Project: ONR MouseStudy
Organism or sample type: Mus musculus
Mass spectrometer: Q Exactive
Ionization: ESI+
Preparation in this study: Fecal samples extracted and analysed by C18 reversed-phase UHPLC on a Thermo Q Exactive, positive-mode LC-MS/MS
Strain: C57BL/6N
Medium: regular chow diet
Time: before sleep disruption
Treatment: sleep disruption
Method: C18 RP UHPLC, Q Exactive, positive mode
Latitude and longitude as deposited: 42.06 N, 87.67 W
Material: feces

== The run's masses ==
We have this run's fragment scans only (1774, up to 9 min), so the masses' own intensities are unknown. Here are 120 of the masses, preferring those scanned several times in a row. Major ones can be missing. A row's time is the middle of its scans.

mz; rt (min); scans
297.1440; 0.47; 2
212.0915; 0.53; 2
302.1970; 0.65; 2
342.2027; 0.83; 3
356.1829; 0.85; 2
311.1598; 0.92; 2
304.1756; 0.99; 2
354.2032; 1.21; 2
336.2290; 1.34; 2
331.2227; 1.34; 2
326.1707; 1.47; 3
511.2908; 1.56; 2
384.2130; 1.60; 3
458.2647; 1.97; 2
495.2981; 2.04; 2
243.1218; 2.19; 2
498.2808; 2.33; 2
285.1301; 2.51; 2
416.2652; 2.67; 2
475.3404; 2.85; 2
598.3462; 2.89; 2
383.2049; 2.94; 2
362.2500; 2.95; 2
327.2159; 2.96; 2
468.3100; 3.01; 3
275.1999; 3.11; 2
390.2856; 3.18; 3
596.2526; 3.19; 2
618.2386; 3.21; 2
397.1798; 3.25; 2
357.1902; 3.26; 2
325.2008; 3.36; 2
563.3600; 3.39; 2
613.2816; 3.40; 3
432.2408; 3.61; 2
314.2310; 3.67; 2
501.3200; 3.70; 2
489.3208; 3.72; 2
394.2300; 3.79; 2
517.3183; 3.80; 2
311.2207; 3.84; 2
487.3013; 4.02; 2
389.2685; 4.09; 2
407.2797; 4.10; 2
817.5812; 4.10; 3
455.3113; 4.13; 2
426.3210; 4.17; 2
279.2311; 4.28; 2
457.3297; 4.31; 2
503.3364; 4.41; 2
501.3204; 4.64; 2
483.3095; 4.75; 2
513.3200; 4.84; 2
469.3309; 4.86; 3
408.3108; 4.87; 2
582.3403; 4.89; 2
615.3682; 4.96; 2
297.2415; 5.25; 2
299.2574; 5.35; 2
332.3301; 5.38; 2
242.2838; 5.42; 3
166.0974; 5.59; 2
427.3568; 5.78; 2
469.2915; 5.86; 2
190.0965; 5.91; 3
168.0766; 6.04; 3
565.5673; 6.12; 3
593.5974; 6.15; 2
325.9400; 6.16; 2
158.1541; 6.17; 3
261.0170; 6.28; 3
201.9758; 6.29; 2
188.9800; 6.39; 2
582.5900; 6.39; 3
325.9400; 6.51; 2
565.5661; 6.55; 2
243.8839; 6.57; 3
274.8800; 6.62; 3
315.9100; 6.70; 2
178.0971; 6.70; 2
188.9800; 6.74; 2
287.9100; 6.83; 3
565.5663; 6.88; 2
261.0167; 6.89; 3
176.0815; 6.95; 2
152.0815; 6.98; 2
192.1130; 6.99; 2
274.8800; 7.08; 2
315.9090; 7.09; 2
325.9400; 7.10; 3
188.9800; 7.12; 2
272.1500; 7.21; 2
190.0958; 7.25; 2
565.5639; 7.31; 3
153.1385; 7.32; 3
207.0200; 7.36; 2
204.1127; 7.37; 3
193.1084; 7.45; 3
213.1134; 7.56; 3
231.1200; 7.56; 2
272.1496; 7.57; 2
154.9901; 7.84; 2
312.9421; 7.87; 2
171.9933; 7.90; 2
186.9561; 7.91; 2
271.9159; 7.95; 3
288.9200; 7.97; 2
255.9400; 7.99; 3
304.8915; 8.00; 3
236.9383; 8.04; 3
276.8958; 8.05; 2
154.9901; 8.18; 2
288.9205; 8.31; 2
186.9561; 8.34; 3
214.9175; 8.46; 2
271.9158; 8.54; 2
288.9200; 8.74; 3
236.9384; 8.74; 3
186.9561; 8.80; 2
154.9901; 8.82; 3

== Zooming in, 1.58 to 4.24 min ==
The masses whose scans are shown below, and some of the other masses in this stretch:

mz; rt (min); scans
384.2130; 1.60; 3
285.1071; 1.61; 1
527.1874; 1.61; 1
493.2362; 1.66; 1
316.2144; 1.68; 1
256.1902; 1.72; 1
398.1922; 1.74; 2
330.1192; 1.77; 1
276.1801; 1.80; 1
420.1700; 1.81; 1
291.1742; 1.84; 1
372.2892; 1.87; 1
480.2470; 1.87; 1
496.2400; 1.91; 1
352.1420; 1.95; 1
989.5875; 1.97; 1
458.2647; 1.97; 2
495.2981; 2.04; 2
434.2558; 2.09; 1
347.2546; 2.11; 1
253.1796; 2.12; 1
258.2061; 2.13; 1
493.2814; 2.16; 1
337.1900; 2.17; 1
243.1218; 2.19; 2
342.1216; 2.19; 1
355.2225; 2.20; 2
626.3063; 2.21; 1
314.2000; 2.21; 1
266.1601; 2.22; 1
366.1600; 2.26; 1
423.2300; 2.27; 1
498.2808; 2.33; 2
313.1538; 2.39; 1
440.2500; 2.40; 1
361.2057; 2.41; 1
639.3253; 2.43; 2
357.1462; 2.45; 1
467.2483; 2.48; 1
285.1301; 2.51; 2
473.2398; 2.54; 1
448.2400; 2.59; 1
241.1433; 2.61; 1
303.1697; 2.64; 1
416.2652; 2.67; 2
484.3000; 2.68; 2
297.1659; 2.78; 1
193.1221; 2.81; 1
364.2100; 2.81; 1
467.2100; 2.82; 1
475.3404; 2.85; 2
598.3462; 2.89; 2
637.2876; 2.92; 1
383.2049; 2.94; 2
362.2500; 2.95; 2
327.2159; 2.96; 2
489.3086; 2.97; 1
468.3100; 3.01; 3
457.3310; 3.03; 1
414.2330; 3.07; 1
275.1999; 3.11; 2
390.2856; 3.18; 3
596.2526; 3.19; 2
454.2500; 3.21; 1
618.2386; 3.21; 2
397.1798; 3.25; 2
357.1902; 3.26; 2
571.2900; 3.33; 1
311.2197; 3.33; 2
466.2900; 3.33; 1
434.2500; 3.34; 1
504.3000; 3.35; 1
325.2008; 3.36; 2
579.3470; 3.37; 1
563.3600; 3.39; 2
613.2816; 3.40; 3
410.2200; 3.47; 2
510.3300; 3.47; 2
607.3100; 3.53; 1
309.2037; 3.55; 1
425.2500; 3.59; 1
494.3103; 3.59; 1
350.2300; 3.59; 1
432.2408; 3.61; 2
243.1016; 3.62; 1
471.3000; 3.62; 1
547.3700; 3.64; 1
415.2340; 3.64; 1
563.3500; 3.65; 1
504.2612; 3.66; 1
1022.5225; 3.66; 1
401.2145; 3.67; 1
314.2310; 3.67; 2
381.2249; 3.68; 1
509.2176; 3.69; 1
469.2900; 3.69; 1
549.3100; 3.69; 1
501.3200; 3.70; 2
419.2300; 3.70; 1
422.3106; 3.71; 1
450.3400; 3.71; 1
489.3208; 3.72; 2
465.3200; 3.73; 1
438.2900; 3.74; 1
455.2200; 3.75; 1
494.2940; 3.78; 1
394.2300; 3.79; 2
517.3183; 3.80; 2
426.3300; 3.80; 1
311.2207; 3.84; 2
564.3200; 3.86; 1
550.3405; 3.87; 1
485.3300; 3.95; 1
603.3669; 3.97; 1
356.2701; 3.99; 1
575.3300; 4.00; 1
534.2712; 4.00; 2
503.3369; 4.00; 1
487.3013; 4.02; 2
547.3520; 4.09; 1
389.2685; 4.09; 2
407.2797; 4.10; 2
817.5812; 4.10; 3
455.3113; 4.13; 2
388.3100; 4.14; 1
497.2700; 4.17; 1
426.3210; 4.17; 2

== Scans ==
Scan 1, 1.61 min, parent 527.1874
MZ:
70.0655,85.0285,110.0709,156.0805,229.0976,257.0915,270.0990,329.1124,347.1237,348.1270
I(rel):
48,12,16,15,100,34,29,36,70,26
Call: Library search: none. Tentative formulas, best first: C23H31N2O12+, score 0.13. Losses from the precursor: C6H12O6 to 347.1237. Low-mass fragments fit 156.0805 C11H10N+, 85.0285 C4H5O2+, 70.0655 C4H8N+.

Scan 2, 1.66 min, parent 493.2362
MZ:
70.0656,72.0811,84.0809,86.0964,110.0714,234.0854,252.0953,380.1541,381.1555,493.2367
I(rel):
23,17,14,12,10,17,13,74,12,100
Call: Best ion formula, uncertain: C20H34N6NaO7+. (p = 0.66).
Fragment ions: m/z 70.0656 C4H8N+; m/z 72.0811 C4H10N+; m/z 84.0809 C5H10N+; m/z 86.0964 C5H12N+; m/z 110.0714 C5H8N3+; m/z 493.2367 C20H34N6NaO7+ (precursor)

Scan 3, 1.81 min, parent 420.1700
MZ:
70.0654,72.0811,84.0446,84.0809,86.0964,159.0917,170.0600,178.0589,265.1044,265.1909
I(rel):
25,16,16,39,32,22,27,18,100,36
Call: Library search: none. No formula scored well. Low-mass fragments fit 86.0964 C5H12N+, 84.0809 C5H10N+, 84.0446 C4H6NO+, 72.0811 C4H10N+, 70.0654 C4H8N+.

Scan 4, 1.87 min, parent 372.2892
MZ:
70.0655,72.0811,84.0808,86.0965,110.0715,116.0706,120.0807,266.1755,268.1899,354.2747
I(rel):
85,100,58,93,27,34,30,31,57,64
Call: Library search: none. No formula scored well. Low-mass fragments fit 120.0807 C8H10N+, 116.0706 C5H10NO2+, 86.0965 C5H12N+, 84.0808 C5H10N+, 72.0811 C4H10N+, 70.0655 C4H8N+.

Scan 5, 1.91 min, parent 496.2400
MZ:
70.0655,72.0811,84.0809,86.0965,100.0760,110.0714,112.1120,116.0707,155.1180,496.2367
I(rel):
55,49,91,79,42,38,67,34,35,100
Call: C20H35N5NaO8+; most likely C20H35N5O8 as [M+Na]+. No structure assigned. This ion alone may not settle the call. (p = 0.74).
Fragment ions: m/z 70.0655 C4H8N+; m/z 72.0811 C4H10N+; m/z 84.0809 C5H10N+; m/z 86.0965 C5H12N+; m/z 100.0760 C5H10NO+; m/z 110.0714 C5H8N3+; m/z 112.1120 C7H14N+; m/z 116.0707 C5H10NO2+; m/z 155.1180 C8H15N2O+; m/z 496.2367 C20H35N5NaO8+ (precursor)

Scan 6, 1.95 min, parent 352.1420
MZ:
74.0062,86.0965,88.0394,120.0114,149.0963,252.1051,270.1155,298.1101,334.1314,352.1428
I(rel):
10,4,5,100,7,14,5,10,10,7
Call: C14H26NO7S+; most likely C14H25NO7S as [M+H]+. No structure assigned. (p = 0.84).
Fragment ions: m/z 74.0062 C2H4NS+; m/z 88.0394 C3H6NO2+; m/z 120.0114 C3H6NO2S+; m/z 149.0963 C10H13O+; m/z 252.1051 C13H18NO2S+; m/z 270.1155 C13H20NO3S+; m/z 298.1101 C14H20NO4S+ loss of 3 H2O; m/z 334.1314 C14H24NO6S+ loss of H2O; m/z 352.1428 C14H26NO7S+ (precursor)

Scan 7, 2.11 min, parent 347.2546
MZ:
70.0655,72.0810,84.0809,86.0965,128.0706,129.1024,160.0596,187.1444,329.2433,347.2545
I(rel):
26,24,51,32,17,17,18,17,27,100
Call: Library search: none. Tentative formulas, best first: C17H35N2O5+, score 0.88. If right, neutral C17H34N2O5, [M+H]+. Assuming C17H35N2O5+: fragments: 329.2433 C17H33N2O4+, 187.1444 C9H19N2O2+, 160.0596 C6H10NO4+, 129.1024 C6H13N2O+, 128.0706 C6H10NO2+, 86.0965 C5H12N+, 84.0809 C5H10N+, 72.0810 C4H10N+, 70.0655 C4H8N+. Losses from the precursor: H2O to 329.2433.

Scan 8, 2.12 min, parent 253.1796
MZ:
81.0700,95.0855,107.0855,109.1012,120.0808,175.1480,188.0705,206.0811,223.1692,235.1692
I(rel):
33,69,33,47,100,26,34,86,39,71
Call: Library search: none. No formula scored well. Losses from the precursor: H2O to 235.1692, CH2O to 223.1692. Low-mass fragments fit 109.1012 C8H13+, 107.0855 C8H11+, 95.0855 C7H11+, 81.0700 C6H9+.

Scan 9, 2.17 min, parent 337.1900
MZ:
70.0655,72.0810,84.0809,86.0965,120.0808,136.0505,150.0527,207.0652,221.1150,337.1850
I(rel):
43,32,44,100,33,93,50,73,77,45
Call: Best ion formula, uncertain: C21H25N2O2+. (p = 0.55).
Fragment ions: m/z 70.0655 C4H8N+; m/z 72.0810 C4H10N+; m/z 84.0809 C5H10N+; m/z 86.0965 C5H12N+; m/z 120.0808 C8H10N+

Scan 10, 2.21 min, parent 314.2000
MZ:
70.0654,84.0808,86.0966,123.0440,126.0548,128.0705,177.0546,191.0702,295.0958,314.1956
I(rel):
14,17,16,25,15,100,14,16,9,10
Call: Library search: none. No formula scored well. Low-mass fragments fit 86.0966 C5H12N+, 84.0808 C5H10N+, 70.0654 C4H8N+.

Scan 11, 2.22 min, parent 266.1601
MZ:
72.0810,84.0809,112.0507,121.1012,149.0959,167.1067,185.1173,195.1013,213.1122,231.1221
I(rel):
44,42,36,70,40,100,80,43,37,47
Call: Best ion formula, uncertain: C11H24NO6+. A better scan would help confirm this. (p = 0.80).
Fragment ions: m/z 149.0959 C10H13O+; m/z 167.1067 C10H15O2+; m/z 185.1173 C10H17O3+; m/z 195.1013 C11H15O3+; m/z 213.1122 C11H17O4+ loss of 2 H2O + NH3; m/z 231.1221 C11H19O5+ loss of H2O + NH3

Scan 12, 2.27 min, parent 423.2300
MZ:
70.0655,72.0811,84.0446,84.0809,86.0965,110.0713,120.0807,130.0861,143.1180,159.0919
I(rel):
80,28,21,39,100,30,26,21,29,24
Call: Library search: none. Tentative formulas, best first: C22H35N2O4S+, score 0.20. Low-mass fragments fit 120.0807 C8H10N+, 86.0965 C5H12N+, 84.0809 C5H10N+, 84.0446 C4H6NO+, 72.0811 C4H10N+, 70.0655 C4H8N+.

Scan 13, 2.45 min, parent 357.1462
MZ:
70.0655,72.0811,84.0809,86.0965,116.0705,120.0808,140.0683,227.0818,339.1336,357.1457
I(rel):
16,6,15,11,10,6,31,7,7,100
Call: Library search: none. No formula scored well. Low-mass fragments fit 120.0808 C8H10N+, 116.0705 C5H10NO2+, 86.0965 C5H12N+, 84.0809 C5H10N+, 72.0811 C4H10N+, 70.0655 C4H8N+.

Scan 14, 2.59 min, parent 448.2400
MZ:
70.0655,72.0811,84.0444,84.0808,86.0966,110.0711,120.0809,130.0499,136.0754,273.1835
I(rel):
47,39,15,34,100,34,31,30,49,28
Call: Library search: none. No formula scored well. Low-mass fragments fit 130.0499 C5H8NO3+, 120.0809 C8H10N+, 86.0966 C5H12N+, 84.0808 C5H10N+, 84.0444 C4H6NO+, 72.0811 C4H10N+, 70.0655 C4H8N+.

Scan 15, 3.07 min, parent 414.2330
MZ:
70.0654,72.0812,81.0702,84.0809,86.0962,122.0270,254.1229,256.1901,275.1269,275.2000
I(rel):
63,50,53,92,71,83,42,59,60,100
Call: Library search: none. Tentative formulas, best first: C21H36NO5S+, score 0.15. Low-mass fragments fit 86.0962 C5H12N+, 84.0809 C5H10N+, 81.0702 C6H9+, 72.0812 C4H10N+, 70.0654 C4H8N+.

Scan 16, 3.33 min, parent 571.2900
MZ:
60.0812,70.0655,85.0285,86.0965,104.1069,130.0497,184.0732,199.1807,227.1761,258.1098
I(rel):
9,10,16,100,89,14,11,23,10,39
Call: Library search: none. No formula scored well. Low-mass fragments fit 130.0497 C5H8NO3+, 104.1069 C5H14NO+, 86.0965 C5H12N+, 85.0285 C4H5O2+, 70.0655 C4H8N+, 60.0812 C3H10N+.

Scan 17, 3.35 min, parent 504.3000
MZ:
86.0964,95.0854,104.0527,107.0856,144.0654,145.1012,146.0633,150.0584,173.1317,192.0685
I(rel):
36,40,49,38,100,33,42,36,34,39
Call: Best ion formula, uncertain: C25H46NO7S+. (p = 0.74).
Fragment ions: m/z 86.0964 C5H12N+; m/z 95.0854 C7H11+; m/z 104.0527 C4H10NS+; m/z 107.0856 C8H11+; m/z 144.0654 C6H10NO3+; m/z 145.1012 C11H13+; m/z 146.0633 C6H12NOS+; m/z 150.0584 C5H12NO2S+; m/z 173.1317 C13H17+; m/z 192.0685 C7H14NO3S+

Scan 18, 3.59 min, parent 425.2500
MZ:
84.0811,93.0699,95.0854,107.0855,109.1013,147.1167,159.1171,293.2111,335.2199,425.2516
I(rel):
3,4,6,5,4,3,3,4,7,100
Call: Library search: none. No formula scored well. Low-mass fragments fit 159.1171 C12H15+, 147.1167 C11H15+, 109.1013 C8H13+, 107.0855 C8H11+, 95.0854 C7H11+, 93.0699 C7H9+, 84.0811 C5H10N+.

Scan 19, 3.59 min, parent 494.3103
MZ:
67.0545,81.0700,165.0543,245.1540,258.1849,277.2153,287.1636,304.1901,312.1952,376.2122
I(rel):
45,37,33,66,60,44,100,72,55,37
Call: C27H44NO7+; most likely C27H43NO7 as [M+H]+. No structure assigned. (p = 0.88).
Fragment ions: m/z 67.0545 C5H7+; m/z 81.0700 C6H9+; m/z 165.0543 C9H9O3+; m/z 245.1540 C16H21O2+; m/z 258.1849 C17H24NO+; m/z 277.2153 C18H29O2+; m/z 287.1636 C18H23O3+; m/z 304.1901 C18H26NO3+; m/z 376.2122 C21H30NO5+

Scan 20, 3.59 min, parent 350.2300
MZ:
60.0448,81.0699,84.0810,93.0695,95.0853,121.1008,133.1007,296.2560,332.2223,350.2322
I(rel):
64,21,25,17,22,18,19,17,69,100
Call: Best ion formula, uncertain: C20H32NO4+. (p = 0.80).
Fragment ions: m/z 60.0448 C2H6NO+; m/z 81.0699 C6H9+; m/z 84.0810 C5H10N+; m/z 93.0695 C7H9+; m/z 95.0853 C7H11+; m/z 133.1007 C10H13+; m/z 332.2223 C20H30NO3+ loss of H2O; m/z 350.2322 C20H32NO4+ (precursor)

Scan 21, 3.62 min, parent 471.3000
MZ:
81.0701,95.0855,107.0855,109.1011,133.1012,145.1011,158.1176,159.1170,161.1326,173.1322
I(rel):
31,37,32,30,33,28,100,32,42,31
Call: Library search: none. Tentative formulas, best first: C31H39N2O2+, score 0.13. Low-mass fragments fit 161.1326 C12H17+, 159.1170 C12H15+, 145.1011 C11H13+, 133.1012 C10H13+, 109.1011 C8H13+, 107.0855 C8H11+, 95.0855 C7H11+, 81.0701 C6H9+.

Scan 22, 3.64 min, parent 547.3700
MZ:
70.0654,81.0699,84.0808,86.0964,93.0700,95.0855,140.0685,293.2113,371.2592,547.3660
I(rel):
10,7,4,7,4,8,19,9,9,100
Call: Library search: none. No formula scored well. Low-mass fragments fit 95.0855 C7H11+, 93.0700 C7H9+, 86.0964 C5H12N+, 84.0808 C5H10N+, 81.0699 C6H9+, 70.0654 C4H8N+.

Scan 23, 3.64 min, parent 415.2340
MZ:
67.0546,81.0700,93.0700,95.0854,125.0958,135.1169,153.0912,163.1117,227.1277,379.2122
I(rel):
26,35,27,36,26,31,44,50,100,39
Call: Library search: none. Tentative formulas, best first: C22H31N4O4+, score 0.11. Losses from the precursor: 2 H2O to 379.2122. Low-mass fragments fit 135.1169 C10H15+, 95.0854 C7H11+, 93.0700 C7H9+, 81.0700 C6H9+, 67.0546 C5H7+.

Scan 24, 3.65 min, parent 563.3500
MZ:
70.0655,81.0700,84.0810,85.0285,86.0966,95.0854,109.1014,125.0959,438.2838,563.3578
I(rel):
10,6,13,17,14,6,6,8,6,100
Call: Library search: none. Tentative formulas, best first: C31H51N2O5S+, score 0.34; C27H51N2O10+, score 0.10. Low-mass fragments fit 109.1014 C8H13+, 95.0854 C7H11+, 86.0966 C5H12N+, 85.0285 C4H5O2+, 84.0810 C5H10N+, 81.0700 C6H9+, 70.0655 C4H8N+.

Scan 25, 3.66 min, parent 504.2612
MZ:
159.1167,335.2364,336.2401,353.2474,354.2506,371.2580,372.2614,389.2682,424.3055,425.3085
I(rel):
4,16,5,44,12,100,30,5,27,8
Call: Best ion formula, uncertain: C24H42NO8S+.

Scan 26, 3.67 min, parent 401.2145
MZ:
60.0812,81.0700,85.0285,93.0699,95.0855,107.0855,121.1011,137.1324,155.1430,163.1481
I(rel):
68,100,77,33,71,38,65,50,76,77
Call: C20H33O8+; most likely C20H32O8 as [M+H]+. No structure assigned. A better scan would help confirm this. (p = 0.83).
Fragment ions: m/z 81.0700 C6H9+; m/z 85.0285 C4H5O2+; m/z 93.0699 C7H9+; m/z 95.0855 C7H11+; m/z 107.0855 C8H11+; m/z 137.1324 C10H17+; m/z 155.1430 C10H19O+; m/z 163.1481 C12H19+

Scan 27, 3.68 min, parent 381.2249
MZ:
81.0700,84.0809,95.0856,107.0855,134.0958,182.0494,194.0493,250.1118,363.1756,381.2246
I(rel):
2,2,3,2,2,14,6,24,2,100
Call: Composition C19H34NaO6+; not identified further. This ion alone may not settle the call.

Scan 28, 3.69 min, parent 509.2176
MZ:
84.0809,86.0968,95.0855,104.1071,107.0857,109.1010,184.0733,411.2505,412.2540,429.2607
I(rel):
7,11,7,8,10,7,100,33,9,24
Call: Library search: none. No formula scored well. Losses from the precursor: SO3 to 429.2607. Low-mass fragments fit 109.1010 C8H13+, 107.0857 C8H11+, 104.1071 C5H14NO+, 95.0855 C7H11+, 86.0968 C5H12N+, 84.0809 C5H10N+.

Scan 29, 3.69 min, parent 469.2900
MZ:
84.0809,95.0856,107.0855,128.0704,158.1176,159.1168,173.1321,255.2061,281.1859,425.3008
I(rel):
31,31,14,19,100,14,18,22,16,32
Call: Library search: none. Tentative formulas, best first: C24H41N2O7+, score 0.18. Losses from the precursor: CO2 to 425.3008. Low-mass fragments fit 159.1168 C12H15+, 107.0855 C8H11+, 95.0856 C7H11+, 84.0809 C5H10N+.

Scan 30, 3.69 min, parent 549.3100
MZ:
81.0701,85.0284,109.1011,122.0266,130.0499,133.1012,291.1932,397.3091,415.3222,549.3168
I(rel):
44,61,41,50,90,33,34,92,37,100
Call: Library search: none. No formula scored well. Low-mass fragments fit 133.1012 C10H13+, 130.0499 C5H8NO3+, 109.1011 C8H13+, 85.0284 C4H5O2+, 81.0701 C6H9+.

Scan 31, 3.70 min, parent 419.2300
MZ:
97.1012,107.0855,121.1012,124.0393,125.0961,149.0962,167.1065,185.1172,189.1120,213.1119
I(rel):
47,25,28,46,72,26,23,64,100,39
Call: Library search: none. Tentative formulas, best first: C21H31N4O5+, score 0.17. Low-mass fragments fit 107.0855 C8H11+, 97.1012 C7H13+.

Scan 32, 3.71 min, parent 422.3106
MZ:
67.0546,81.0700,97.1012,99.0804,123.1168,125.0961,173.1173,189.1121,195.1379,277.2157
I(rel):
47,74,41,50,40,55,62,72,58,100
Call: Probably MG 18:1;O3, C21H40O7, as [M+NH4]+. (p = 0.84).
Fragment ions: m/z 67.0546 C5H7+; m/z 81.0700 C6H9+; m/z 97.1012 C7H13+; m/z 99.0804 C6H11O+; m/z 123.1168 C9H15+; m/z 125.0961 C8H13O+; m/z 173.1173 C9H17O3+; m/z 189.1121 C9H17O4+; m/z 195.1379 C12H19O2+; m/z 277.2157 C18H29O2+

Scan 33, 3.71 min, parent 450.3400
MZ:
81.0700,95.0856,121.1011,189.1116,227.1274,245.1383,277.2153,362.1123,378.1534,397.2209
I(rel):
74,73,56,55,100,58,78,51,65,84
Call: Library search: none. No formula scored well. Low-mass fragments fit 95.0856 C7H11+, 81.0700 C6H9+.

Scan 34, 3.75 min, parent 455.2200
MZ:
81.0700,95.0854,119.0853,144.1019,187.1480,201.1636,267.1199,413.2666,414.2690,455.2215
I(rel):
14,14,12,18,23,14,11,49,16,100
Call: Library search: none. No formula scored well. Low-mass fragments fit 119.0853 C9H11+, 95.0854 C7H11+, 81.0700 C6H9+.

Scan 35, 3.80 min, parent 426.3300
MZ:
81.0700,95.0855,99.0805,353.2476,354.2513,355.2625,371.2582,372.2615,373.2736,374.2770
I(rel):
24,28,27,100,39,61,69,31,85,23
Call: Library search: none. No formula scored well. Low-mass fragments fit 95.0855 C7H11+, 81.0700 C6H9+.

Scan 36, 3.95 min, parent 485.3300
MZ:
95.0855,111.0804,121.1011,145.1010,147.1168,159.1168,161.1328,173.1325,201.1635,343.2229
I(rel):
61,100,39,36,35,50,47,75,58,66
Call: Precursor ion composition C30H43F2N2O+; no structure assigned.
Fragment ions: m/z 95.0855 C7H11+; m/z 111.0804 C7H11O+; m/z 343.2229 C23H29F2+

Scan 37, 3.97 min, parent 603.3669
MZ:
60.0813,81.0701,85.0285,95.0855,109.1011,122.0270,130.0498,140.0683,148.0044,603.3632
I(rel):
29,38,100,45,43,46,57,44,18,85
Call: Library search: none. No formula scored well. Low-mass fragments fit 130.0498 C5H8NO3+, 109.1011 C8H13+, 95.0855 C7H11+, 85.0285 C4H5O2+, 81.0701 C6H9+, 60.0813 C3H10N+.

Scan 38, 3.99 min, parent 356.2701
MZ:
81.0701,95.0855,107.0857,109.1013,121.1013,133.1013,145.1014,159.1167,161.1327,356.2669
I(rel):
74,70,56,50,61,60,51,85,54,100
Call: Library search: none. Tentative formulas, best first: C22H34N3O+, score 0.20. Low-mass fragments fit 161.1327 C12H17+, 159.1167 C12H15+, 145.1014 C11H13+, 133.1013 C10H13+, 109.1013 C8H13+, 107.0857 C8H11+, 95.0855 C7H11+, 81.0701 C6H9+.

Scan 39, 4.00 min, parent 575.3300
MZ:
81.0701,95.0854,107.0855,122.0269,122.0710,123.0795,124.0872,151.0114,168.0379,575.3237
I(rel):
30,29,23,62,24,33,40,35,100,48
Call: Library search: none. No formula scored well. Low-mass fragments fit 107.0855 C8H11+, 95.0854 C7H11+, 81.0701 C6H9+.

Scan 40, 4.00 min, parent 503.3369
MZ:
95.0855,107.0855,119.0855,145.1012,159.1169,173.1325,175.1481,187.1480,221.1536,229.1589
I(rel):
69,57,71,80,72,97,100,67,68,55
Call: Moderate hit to ilexgeninA, CC1CCC2(C(=O)O)CCC3(C)C(=CCC4C5(C)CCC(O)C(C)(C(=O)O)C5CCC43C)C2C1(C)O; C30H46O6 as [M+H]+. The formula is firmer than the structure.
Fragment ions: m/z 95.0855 C7H11+; m/z 107.0855 C8H11+; m/z 119.0855 C9H11+; m/z 145.1012 C11H13+; m/z 159.1169 C12H15+; m/z 173.1325 C13H17+; m/z 175.1481 C13H19+; m/z 187.1480 C14H19+; m/z 221.1536 C14H21O2+

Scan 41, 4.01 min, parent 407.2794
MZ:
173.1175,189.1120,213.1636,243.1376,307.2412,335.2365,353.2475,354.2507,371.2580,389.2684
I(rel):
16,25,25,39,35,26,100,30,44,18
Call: C24H38O5, [M+H]+: 3-alpha-7-beta-12-keto or an isomer (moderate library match). CC(CCC(=O)O)C1CCC2C3C(O)CC4CC(O)CCC4(C)C3CC(=O)C12C. (Lipids and lipid-like molecules > Steroids and steroid derivatives).
Fragment ions: m/z 213.1636 C16H21+; m/z 307.2412 C23H31+; m/z 335.2365 C24H31O+; m/z 353.2475 C24H33O2+ loss of 3 H2O; m/z 371.2580 C24H35O3+ loss of 2 H2O; m/z 389.2684 C24H37O4+ loss of H2O

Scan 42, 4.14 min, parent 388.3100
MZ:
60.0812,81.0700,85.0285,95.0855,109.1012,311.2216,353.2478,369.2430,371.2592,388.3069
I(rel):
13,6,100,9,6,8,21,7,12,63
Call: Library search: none. No formula scored well. Low-mass fragments fit 109.1012 C8H13+, 95.0855 C7H11+, 85.0285 C4H5O2+, 81.0700 C6H9+, 60.0812 C3H10N+.

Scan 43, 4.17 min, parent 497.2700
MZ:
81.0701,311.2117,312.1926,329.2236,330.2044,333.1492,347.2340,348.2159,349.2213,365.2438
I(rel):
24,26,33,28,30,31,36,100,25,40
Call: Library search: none. No formula scored well. Low-mass fragments fit 81.0701 C6H9+.

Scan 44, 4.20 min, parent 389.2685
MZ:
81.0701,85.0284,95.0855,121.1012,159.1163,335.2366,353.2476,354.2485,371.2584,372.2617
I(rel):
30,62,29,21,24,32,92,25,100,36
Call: Comes out with scan 41, and the two masses fit one molecule, C24H38O5, as [M+H]+ there and [M+H-H2O]+ here. That would make the ion C24H37O4+.
Fragment ions: m/z 81.0701 C6H9+; m/z 85.0284 C4H5O2+; m/z 95.0855 C7H11+; m/z 159.1163 C12H15+; m/z 335.2366 C24H31O+ loss of 3 H2O; m/z 353.2476 C24H33O2+ loss of 2 H2O; m/z 371.2584 C24H35O3+ loss of H2O
Structure candidates, most likely first: 3,7-Diketocholanic acid, CC(CCC(=O)O)C1CCC2C3C(=O)CC4CC(=O)CCC4(C)C3CCC12C as [M+H]+ 12%; 3,6-Diketocholanic acid, CC(CCC(=O)O)C1CCC2C3CC(=O)C4CC(=O)CCC4(C)C3CCC12C as [M+H]+ 6%; CC(CCC(=O)O)C1CCC2C3C(=O)C(O)C4CC(O)CCC4(C)C3CCC12C as [M+H-H2O]+ 3%; other 79%

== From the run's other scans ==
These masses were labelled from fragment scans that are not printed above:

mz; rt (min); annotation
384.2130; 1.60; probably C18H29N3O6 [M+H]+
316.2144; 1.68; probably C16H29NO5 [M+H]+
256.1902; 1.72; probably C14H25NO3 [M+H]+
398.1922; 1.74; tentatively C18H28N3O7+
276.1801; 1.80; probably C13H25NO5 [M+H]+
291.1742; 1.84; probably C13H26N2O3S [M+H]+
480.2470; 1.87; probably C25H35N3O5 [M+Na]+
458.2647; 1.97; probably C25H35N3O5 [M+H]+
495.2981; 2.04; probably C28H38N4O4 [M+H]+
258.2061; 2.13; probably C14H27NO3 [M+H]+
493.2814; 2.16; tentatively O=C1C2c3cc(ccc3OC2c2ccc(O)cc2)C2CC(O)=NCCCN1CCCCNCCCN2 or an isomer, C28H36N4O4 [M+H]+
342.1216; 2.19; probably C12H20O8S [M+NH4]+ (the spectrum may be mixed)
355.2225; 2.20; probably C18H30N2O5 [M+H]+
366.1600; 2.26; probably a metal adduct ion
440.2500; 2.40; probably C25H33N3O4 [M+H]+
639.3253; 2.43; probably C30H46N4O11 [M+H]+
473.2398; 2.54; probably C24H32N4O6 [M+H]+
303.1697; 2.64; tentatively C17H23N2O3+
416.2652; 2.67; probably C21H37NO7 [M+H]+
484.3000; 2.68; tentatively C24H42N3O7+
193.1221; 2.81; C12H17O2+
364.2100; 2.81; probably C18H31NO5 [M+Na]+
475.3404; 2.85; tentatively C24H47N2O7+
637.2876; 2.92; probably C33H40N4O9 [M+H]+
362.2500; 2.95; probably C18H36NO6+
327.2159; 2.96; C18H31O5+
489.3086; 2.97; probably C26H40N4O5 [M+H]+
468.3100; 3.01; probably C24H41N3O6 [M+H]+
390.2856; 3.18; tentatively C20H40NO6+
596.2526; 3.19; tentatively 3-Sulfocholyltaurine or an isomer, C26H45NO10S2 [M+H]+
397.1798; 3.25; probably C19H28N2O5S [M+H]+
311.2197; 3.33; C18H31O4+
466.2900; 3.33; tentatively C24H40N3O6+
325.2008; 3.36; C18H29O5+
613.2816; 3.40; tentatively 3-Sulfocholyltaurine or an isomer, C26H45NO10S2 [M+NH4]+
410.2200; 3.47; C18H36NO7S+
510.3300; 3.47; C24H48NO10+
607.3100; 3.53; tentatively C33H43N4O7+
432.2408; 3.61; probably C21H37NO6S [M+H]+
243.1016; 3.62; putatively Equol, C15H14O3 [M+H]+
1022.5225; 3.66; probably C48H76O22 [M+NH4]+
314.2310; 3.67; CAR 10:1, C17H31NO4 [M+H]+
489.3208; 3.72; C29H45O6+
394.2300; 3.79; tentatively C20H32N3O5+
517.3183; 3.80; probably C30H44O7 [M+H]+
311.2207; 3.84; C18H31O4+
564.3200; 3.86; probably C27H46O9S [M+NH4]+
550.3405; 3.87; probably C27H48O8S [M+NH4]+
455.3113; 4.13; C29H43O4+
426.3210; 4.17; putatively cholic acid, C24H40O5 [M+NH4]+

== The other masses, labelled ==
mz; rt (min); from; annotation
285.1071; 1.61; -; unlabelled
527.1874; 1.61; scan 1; unlabelled
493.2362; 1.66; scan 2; tentatively C20H34N6NaO7+
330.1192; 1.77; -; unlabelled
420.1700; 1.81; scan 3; unlabelled
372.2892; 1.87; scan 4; unlabelled
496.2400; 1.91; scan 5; probably C20H35N5O8 [M+Na]+
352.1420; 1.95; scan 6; probably C14H25NO7S [M+H]+
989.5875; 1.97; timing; probably [2M+H]+ of the molecule that gives 495.2981 (C28H38N4O4)
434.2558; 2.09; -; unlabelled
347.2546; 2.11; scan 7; unlabelled
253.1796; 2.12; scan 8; unlabelled
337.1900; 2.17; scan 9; tentatively C21H25N2O2+
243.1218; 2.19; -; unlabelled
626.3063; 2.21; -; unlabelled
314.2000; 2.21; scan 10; unlabelled
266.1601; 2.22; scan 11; tentatively C11H24NO6+
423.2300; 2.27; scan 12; unlabelled
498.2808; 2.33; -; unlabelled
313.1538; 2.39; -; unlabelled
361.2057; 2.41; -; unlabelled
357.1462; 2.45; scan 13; unlabelled
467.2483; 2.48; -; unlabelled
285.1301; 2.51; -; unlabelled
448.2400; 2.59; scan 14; unlabelled
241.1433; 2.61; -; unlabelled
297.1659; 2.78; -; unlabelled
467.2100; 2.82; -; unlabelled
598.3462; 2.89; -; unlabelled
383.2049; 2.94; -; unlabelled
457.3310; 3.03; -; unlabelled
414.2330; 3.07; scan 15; unlabelled
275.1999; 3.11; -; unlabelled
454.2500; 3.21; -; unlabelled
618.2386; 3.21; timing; probably [M+Na]+ of the molecule that gives 596.2526 (tentatively 3-Sulfocholyltaurine or an isomer)
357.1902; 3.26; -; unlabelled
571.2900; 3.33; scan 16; unlabelled
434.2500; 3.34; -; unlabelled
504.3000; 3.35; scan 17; tentatively C25H46NO7S+
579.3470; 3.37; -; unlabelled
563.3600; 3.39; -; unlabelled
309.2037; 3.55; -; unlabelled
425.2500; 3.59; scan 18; unlabelled
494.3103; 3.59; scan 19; probably C27H43NO7 [M+H]+
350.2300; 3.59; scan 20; tentatively C20H32NO4+
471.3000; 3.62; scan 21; unlabelled
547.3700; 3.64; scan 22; unlabelled
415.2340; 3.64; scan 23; unlabelled
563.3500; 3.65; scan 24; unlabelled
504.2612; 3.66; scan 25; tentatively C24H42NO8S+
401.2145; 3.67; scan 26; probably C20H32O8 [M+H]+
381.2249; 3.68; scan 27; probably C19H34NaO6+
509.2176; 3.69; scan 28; unlabelled
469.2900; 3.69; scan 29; unlabelled
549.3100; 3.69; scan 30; unlabelled
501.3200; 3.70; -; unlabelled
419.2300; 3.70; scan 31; unlabelled
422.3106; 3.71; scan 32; likely MG 18:1;O3, C21H40O7 [M+NH4]+
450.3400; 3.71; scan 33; unlabelled
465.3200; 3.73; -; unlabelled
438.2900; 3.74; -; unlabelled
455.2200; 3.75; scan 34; unlabelled
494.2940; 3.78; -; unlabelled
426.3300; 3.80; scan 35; unlabelled
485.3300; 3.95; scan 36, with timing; C30H43F2N2O+, though it may just be [M+H-H2O]+ of the molecule that gives 503.3369 (tentatively ilexgeninA or an isomer)
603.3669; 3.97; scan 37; unlabelled
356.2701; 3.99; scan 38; unlabelled
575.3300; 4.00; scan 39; unlabelled
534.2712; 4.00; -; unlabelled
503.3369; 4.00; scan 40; tentatively ilexgeninA or an isomer, C30H46O6 [M+H]+
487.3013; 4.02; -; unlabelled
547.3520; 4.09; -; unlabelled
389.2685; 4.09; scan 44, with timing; probably [M+H-H2O]+ of the molecule that gives 407.2797 (tentatively 3-alpha-7-beta-12-keto or an isomer)
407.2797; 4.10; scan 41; tentatively 3-alpha-7-beta-12-keto or an isomer, C24H38O5 [M+H]+
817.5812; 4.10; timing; probably [2M+H]+ of the molecule that gives 426.3210 (putatively cholic acid)
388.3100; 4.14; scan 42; unlabelled
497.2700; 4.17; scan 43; unlabelled

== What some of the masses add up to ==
- At 2.04 min, 2 masses probably come from one molecule, C28H38N4O4: 495.2981 [M+H]+ and 989.5875 [2M+H]+.
- At 3.19 min, 2 masses probably come from one molecule, tentatively 3-Sulfocholyltaurine or an isomer (C26H45NO10S2): 596.2526 [M+H]+ and 618.2386 [M+Na]+.
- At 4.10 min, 2 masses probably come from one molecule, tentatively 3-alpha-7-beta-12-keto or an isomer (C24H38O5): 407.2797 [M+H]+ and 389.2685 [M+H-H2O]+.
- At 4.17 min, 2 masses probably come from one molecule, putatively cholic acid (C24H40O5): 426.3210 [M+NH4]+ and 817.5812 [2M+H]+.